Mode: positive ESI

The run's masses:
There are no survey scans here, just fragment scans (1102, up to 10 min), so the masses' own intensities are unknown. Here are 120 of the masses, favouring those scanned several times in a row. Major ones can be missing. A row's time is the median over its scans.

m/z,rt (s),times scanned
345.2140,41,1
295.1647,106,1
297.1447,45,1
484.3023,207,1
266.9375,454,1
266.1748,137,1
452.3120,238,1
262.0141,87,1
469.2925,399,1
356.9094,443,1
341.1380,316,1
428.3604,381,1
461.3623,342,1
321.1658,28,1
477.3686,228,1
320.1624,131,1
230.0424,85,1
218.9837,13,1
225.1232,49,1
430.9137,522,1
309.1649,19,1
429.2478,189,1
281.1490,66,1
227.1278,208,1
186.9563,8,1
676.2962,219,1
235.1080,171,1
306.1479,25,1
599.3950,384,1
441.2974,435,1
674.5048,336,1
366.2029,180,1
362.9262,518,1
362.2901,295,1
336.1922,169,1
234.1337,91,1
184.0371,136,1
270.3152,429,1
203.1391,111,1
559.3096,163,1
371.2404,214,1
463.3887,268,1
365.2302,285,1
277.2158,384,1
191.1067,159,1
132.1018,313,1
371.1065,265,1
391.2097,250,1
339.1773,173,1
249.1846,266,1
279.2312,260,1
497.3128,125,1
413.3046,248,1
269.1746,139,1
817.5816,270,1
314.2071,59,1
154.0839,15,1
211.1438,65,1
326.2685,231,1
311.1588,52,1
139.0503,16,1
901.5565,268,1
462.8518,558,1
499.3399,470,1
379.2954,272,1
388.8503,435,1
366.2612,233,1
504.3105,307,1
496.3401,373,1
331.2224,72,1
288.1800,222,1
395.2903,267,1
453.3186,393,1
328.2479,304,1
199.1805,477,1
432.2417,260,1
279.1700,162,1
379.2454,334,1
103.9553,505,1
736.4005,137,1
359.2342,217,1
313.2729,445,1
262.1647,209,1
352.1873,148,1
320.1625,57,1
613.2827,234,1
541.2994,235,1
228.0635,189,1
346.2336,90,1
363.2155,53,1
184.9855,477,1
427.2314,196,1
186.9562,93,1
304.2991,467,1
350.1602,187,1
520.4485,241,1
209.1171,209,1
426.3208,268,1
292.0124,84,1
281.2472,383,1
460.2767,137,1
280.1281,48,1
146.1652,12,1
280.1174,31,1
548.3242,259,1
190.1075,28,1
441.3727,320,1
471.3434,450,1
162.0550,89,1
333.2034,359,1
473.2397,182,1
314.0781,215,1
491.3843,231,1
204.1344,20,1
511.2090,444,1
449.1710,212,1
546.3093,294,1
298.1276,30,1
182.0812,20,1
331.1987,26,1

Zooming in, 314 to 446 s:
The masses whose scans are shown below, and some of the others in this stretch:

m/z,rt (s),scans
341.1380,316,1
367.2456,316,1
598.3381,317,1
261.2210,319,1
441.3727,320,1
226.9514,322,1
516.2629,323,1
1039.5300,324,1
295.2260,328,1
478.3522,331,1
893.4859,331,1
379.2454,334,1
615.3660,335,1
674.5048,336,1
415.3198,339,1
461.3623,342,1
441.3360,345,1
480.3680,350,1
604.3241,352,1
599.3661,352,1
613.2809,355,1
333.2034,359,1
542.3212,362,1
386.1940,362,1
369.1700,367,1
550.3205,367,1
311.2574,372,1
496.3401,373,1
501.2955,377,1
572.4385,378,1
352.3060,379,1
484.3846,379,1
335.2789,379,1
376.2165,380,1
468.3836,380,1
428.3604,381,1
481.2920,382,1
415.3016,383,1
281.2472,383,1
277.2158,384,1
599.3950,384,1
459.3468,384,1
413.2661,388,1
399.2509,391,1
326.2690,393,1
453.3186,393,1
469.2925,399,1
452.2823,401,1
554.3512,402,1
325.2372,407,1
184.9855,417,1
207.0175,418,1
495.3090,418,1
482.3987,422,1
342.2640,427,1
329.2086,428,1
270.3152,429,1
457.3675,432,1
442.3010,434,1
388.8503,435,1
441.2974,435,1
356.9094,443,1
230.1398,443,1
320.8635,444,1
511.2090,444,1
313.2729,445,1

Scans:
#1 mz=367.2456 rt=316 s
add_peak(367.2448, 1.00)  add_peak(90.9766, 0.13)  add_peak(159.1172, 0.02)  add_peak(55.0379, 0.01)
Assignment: Ion formula probably C19H36NaO5+. Another ion of the same compound would help confirm this.

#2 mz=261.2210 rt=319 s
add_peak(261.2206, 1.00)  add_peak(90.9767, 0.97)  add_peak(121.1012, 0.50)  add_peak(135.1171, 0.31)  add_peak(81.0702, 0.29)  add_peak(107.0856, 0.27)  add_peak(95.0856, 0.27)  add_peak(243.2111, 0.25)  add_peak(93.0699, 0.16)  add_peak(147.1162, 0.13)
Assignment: Composition C18H29O+; not identified further. (p = 1.00).
Annotated peaks:
  261.2206 C18H29O+ precursor
  243.2111 C18H27+ (loss of H2O)
  147.1162 C11H15+
  135.1171 C10H15+
  121.1012 C9H13+
  107.0856 C8H11+
  95.0856 C7H11+
  93.0699 C7H9+
  81.0702 C6H9+

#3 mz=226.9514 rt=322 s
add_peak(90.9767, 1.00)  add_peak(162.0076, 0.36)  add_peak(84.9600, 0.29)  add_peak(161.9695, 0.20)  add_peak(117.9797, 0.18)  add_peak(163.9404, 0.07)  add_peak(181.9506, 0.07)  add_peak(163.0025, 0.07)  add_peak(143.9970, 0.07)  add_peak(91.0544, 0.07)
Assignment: Reads as salt cluster ion. (p = 0.94)

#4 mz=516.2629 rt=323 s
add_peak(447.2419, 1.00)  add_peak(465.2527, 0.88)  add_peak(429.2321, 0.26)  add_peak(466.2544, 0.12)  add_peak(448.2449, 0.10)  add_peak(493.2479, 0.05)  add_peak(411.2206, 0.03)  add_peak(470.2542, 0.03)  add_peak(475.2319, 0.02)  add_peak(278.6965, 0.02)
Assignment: Candidate ion formulas, none certain: C25H42NO8S+, score 0.81. If right, neutral C25H41NO8S, [M+H]+. If C25H42NO8S+: assigned product ions: 447.2419 C22H39O7S+, 429.2321 C22H37O6S+. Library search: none.

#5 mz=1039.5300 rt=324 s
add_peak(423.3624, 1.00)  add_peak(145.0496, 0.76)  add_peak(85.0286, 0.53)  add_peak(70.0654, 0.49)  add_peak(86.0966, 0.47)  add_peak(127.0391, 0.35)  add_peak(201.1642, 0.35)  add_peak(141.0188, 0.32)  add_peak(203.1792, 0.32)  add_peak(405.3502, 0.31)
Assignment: Small ions: 141.0188 C6H5O4+, 127.0391 C6H7O3+, 86.0966 C5H12N+, 85.0286 C4H5O2+, 70.0654 C4H8N+. Commonly read as 86.0966 (leucine or isoleucine immonium), 70.0654 (proline immonium), though other structures fit. No formula scored well. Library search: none.

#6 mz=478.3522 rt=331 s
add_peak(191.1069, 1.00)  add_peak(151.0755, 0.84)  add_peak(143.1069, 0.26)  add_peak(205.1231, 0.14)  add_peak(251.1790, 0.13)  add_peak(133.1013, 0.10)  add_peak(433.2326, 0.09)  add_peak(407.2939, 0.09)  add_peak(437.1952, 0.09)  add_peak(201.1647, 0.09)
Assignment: Ion C28H48NO5+, likely [M+NH4]+ of C28H44O5; structure open. (p = 0.81).
Annotated peaks:
  407.2939 C28H39O2+
  251.1790 C19H23+
  205.1231 C13H17O2+
  201.1647 C15H21+
  191.1069 C12H15O2+
  151.0755 C9H11O2+
  143.1069 C8H15O2+
  133.1013 C10H13+

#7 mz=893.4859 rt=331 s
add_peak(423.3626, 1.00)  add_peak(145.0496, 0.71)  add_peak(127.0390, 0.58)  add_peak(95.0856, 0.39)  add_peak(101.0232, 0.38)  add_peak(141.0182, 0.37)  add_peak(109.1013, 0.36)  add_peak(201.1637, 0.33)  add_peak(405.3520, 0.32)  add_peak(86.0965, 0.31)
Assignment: Small ions: 127.0390 C6H7O3+, 109.1013 C8H13+, 101.0232 C4H5O3+, 95.0856 C7H11+, 86.0965 C5H12N+. Commonly read as 86.0965 (leucine or isoleucine immonium), though other structures fit. No formula scored well. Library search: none.

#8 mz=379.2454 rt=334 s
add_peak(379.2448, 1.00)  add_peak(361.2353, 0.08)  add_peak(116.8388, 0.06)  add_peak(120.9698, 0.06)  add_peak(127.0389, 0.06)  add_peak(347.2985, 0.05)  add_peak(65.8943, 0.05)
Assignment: Ion formula probably C20H36NaO5+.

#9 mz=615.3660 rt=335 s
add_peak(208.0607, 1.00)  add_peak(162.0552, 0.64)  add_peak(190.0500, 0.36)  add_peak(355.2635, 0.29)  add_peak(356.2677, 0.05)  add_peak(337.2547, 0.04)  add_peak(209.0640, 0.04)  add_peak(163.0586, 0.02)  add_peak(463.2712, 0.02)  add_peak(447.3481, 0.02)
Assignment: Ion formula probably C34H51N2O8+. (p = 0.65). Class: Steroids and steroid derivatives.
Annotated peaks:
  355.2635 C24H35O2+
  208.0607 C10H10NO4+
  190.0500 C10H8NO3+
  162.0552 C9H8NO2+

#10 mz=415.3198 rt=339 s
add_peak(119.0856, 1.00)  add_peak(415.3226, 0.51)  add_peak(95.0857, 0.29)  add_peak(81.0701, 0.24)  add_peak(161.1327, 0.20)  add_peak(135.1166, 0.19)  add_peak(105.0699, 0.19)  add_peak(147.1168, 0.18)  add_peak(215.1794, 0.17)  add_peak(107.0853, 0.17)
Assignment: Composition C27H43O3+; not identified further. This scan alone may not settle the call. (p = 0.97).
Annotated peaks:
  415.3226 C27H43O3+ precursor
  215.1794 C16H23+
  161.1327 C12H17+
  147.1168 C11H15+
  135.1166 C10H15+
  119.0856 C9H11+
  107.0853 C8H11+
  105.0699 C8H9+
  95.0857 C7H11+
  81.0701 C6H9+

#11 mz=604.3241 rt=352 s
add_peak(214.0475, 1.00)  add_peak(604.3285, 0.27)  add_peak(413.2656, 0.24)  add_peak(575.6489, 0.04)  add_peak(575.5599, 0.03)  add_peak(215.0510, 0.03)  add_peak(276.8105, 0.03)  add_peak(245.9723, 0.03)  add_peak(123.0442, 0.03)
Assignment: Ion formula probably C34H47NNaO7+. (p = 0.64).
Chance of each structure for C34H47NO7 [M+Na]+:
  23% CC(CCC(=O)O)C1CCC2C3C(O)CC4CC(OC(=O)CC5C(=O)Nc6ccccc65)CCC4(C)C3CC(O)C12C (in silico)
  77% none of these
Annotated peaks:
  604.3285 C34H47NNaO7+ precursor
  413.2656 C24H38NaO4+
  214.0475 C10H9NNaO3+

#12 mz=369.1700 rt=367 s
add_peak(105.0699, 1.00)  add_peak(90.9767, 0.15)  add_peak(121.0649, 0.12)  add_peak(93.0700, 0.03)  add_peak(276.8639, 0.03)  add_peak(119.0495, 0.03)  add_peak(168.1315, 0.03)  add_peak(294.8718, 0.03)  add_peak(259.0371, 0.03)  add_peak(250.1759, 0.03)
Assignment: Ion formula probably C22H25O5+. Another ion of the same compound would help confirm this. (p = 0.75).
Annotated peaks:
  121.0649 C8H9O+
  105.0699 C8H9+

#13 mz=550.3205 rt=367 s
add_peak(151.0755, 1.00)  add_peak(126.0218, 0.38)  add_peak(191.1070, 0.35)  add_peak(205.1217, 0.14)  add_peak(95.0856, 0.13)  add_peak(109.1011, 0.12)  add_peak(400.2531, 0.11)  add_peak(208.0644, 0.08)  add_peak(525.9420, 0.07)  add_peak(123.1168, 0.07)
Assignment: Ion C30H48NO6S+, likely [M+H]+ of C30H47NO6S; structure open. (p = 0.84).
Annotated peaks:
  400.2531 C21H38NO4S+
  208.0644 C7H14NO4S+
  205.1217 C13H17O2+
  191.1070 C12H15O2+
  151.0755 C9H11O2+
  126.0218 C2H8NO3S+
  123.1168 C9H15+
  109.1011 C8H13+
  95.0856 C7H11+

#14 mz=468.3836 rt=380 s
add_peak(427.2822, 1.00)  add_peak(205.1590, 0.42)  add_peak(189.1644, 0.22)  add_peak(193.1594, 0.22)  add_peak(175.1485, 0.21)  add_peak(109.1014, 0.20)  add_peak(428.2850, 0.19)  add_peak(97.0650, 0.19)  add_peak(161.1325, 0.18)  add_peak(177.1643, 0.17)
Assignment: Ion formula probably C31H50NO2+. Another ion of the same compound would help confirm this. (p = 0.65).
Annotated peaks:
  205.1590 C14H21O+
  193.1594 C13H21O+
  189.1644 C14H21+
  177.1643 C13H21+
  175.1485 C13H19+
  161.1325 C12H17+
  109.1014 C8H13+
  97.0650 C6H9O+

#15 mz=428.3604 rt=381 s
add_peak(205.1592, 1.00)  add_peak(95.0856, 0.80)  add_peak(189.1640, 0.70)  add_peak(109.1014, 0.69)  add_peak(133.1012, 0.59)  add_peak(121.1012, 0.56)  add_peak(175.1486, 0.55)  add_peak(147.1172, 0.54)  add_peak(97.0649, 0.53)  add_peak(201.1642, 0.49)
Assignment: Ion formula probably C29H47O2+. What was isolated is the M+1 isotope of that ion. (p = 0.55)

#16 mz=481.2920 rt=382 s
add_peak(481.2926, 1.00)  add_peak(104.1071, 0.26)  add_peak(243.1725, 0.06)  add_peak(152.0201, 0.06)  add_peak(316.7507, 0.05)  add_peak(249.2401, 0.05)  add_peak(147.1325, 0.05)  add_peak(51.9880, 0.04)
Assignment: Composition C23H46O8P+; not identified further. This scan alone may not settle the call.

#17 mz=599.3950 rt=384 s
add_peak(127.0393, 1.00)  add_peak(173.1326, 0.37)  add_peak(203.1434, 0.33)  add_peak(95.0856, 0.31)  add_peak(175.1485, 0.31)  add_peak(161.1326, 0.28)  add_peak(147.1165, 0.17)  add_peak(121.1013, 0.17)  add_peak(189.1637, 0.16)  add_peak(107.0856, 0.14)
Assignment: Ion C36H55O7+, likely [M+H]+ of C36H54O7; structure open. (p = 0.70).
Annotated peaks:
  203.1434 C14H19O+
  189.1637 C14H21+
  175.1485 C13H19+
  173.1326 C13H17+
  161.1326 C12H17+
  147.1165 C11H15+
  127.0393 C6H7O3+
  121.1013 C9H13+
  107.0856 C8H11+
  95.0856 C7H11+

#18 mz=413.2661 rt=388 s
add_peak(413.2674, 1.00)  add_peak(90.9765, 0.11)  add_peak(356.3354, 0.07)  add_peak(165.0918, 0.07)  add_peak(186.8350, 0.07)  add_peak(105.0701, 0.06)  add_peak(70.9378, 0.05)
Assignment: Ion formula probably C26H37O4+. This scan alone may not settle the call.

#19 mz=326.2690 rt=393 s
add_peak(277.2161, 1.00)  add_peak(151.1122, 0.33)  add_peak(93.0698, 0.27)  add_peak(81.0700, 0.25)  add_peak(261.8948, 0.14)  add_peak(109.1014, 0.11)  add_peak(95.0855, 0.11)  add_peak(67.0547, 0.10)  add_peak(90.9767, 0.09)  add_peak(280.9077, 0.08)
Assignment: Ion C19H36NO3+, likely [M+NH4]+ of C19H32O3; structure open. (p = 0.70).
Annotated peaks:
  277.2161 C18H29O2+
  151.1122 C10H15O+
  109.1014 C8H13+
  95.0855 C7H11+
  93.0698 C7H9+
  81.0700 C6H9+
  67.0547 C5H7+

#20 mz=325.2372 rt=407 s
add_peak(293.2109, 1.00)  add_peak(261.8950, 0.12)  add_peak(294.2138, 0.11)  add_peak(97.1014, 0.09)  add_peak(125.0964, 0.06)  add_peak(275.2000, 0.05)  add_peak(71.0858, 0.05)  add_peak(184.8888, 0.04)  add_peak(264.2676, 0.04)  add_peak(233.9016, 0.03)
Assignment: A weak lead: FA 18:3;O2 methyl ester, C19H32O4, [M+H]+. (p = 0.64).
Annotated peaks:
  293.2109 C18H29O3+ (loss of CH4O)
  275.2000 C18H27O2+
  125.0964 C8H13O+
  97.1014 C7H13+
  71.0858 C5H11+

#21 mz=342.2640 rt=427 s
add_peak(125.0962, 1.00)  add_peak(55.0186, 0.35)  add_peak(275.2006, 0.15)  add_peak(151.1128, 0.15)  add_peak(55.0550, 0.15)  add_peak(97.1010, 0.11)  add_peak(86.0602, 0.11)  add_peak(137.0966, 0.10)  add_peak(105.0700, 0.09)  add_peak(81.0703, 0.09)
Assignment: Ion formula probably C19H36NO4+. (p = 0.74).
Annotated peaks:
  275.2006 C18H27O2+
  151.1128 C10H15O+
  137.0966 C9H13O+
  125.0962 C8H13O+
  105.0700 C8H9+
  97.1010 C7H13+
  86.0602 C4H8NO+
  81.0703 C6H9+
  55.0550 C4H7+
  55.0186 C3H3O+

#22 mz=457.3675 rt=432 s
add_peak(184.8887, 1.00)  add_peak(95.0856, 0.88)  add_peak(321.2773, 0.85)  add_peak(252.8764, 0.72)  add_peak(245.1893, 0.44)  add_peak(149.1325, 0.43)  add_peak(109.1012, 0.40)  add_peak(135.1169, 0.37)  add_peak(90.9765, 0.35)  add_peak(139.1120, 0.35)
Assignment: Ion C30H49O3+, likely [M+H]+ of C30H48O3; structure open. (p = 0.86).
Annotated peaks:
  245.1893 C17H25O+
  149.1325 C11H17+
  139.1120 C9H15O+
  135.1169 C10H15+
  109.1012 C8H13+
  95.0856 C7H11+

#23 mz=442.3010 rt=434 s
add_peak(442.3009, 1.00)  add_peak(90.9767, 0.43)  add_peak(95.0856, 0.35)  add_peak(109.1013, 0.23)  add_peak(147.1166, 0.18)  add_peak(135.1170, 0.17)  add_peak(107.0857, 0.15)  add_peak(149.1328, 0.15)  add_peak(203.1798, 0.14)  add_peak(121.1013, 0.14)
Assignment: Ion formula probably C26H42NaO4+. What was isolated is the M+1 isotope of that ion. (p = 0.72)

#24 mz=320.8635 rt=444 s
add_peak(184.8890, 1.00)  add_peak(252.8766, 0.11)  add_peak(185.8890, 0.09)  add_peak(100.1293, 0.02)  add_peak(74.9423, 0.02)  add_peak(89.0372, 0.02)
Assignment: Reads as inorganic or metal-containing ion. (p = 0.80)

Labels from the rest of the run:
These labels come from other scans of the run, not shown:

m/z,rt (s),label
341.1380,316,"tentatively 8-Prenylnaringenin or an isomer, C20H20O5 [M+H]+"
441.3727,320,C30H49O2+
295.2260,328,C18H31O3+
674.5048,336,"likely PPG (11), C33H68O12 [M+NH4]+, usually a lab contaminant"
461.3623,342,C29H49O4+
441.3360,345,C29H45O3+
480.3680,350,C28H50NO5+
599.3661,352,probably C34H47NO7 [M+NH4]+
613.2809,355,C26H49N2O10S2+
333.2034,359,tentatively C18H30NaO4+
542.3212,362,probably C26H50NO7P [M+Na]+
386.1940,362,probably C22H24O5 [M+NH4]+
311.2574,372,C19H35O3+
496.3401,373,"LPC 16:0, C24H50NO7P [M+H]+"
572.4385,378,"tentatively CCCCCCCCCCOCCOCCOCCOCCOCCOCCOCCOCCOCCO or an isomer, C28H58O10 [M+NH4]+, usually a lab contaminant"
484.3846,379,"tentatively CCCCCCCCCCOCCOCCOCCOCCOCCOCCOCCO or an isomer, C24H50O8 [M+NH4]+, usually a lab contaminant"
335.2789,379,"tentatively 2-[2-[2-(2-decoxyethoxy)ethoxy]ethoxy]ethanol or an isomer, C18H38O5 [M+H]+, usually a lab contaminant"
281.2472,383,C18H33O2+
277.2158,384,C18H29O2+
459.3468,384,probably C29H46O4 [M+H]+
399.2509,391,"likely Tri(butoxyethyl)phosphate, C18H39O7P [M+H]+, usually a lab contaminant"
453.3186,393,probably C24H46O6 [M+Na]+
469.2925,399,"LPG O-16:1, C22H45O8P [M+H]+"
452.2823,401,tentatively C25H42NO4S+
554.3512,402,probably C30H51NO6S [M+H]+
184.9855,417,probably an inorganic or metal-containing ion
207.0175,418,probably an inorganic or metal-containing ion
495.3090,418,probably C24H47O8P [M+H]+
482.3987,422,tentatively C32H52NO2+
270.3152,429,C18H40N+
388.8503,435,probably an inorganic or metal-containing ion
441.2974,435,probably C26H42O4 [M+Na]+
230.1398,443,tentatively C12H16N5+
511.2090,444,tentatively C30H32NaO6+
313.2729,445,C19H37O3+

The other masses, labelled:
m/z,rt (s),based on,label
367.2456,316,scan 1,tentatively C19H36NaO5+
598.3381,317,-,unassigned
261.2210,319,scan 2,C18H29O+
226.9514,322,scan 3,probably a salt cluster ion
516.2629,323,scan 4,unassigned
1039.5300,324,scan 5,unassigned
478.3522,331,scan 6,probably C28H44O5 [M+NH4]+
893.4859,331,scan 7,unassigned
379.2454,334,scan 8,tentatively C20H36NaO5+
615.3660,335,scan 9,tentatively C34H51N2O8+
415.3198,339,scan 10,probably C27H43O3+
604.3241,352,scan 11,tentatively C34H47NNaO7+
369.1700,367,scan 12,tentatively C22H25O5+
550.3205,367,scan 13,probably C30H47NO6S [M+H]+
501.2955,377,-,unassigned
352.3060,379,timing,"probably [M+NH4]+ of the molecule that gives 335.2789 (C18H38O5), usually a lab contaminant"
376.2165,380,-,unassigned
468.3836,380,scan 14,tentatively C31H50NO2+
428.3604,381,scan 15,perhaps an isotope peak of C29H47O2+
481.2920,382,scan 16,probably C23H46O8P+
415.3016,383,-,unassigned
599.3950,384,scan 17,probably C36H54O7 [M+H]+
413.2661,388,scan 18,tentatively C26H37O4+
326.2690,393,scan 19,probably C19H32O3 [M+NH4]+
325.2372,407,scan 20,"tentatively FA 18:3;O2 methyl ester, C19H32O4 [M+H]+"
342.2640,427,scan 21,tentatively C19H36NO4+
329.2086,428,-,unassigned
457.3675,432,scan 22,probably C30H48O3 [M+H]+
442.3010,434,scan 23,perhaps an isotope peak of C26H42NaO4+
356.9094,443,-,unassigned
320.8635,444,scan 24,probably an inorganic or metal-containing ion

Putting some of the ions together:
- At 379 s, 2 masses probably come from one molecule, tentatively 2-[2-[2-(2-decoxyethoxy)ethoxy]ethoxy]ethanol or an isomer (C18H38O5), usually a lab contaminant: 335.2789 [M+H]+ and 352.3060 [M+NH4]+.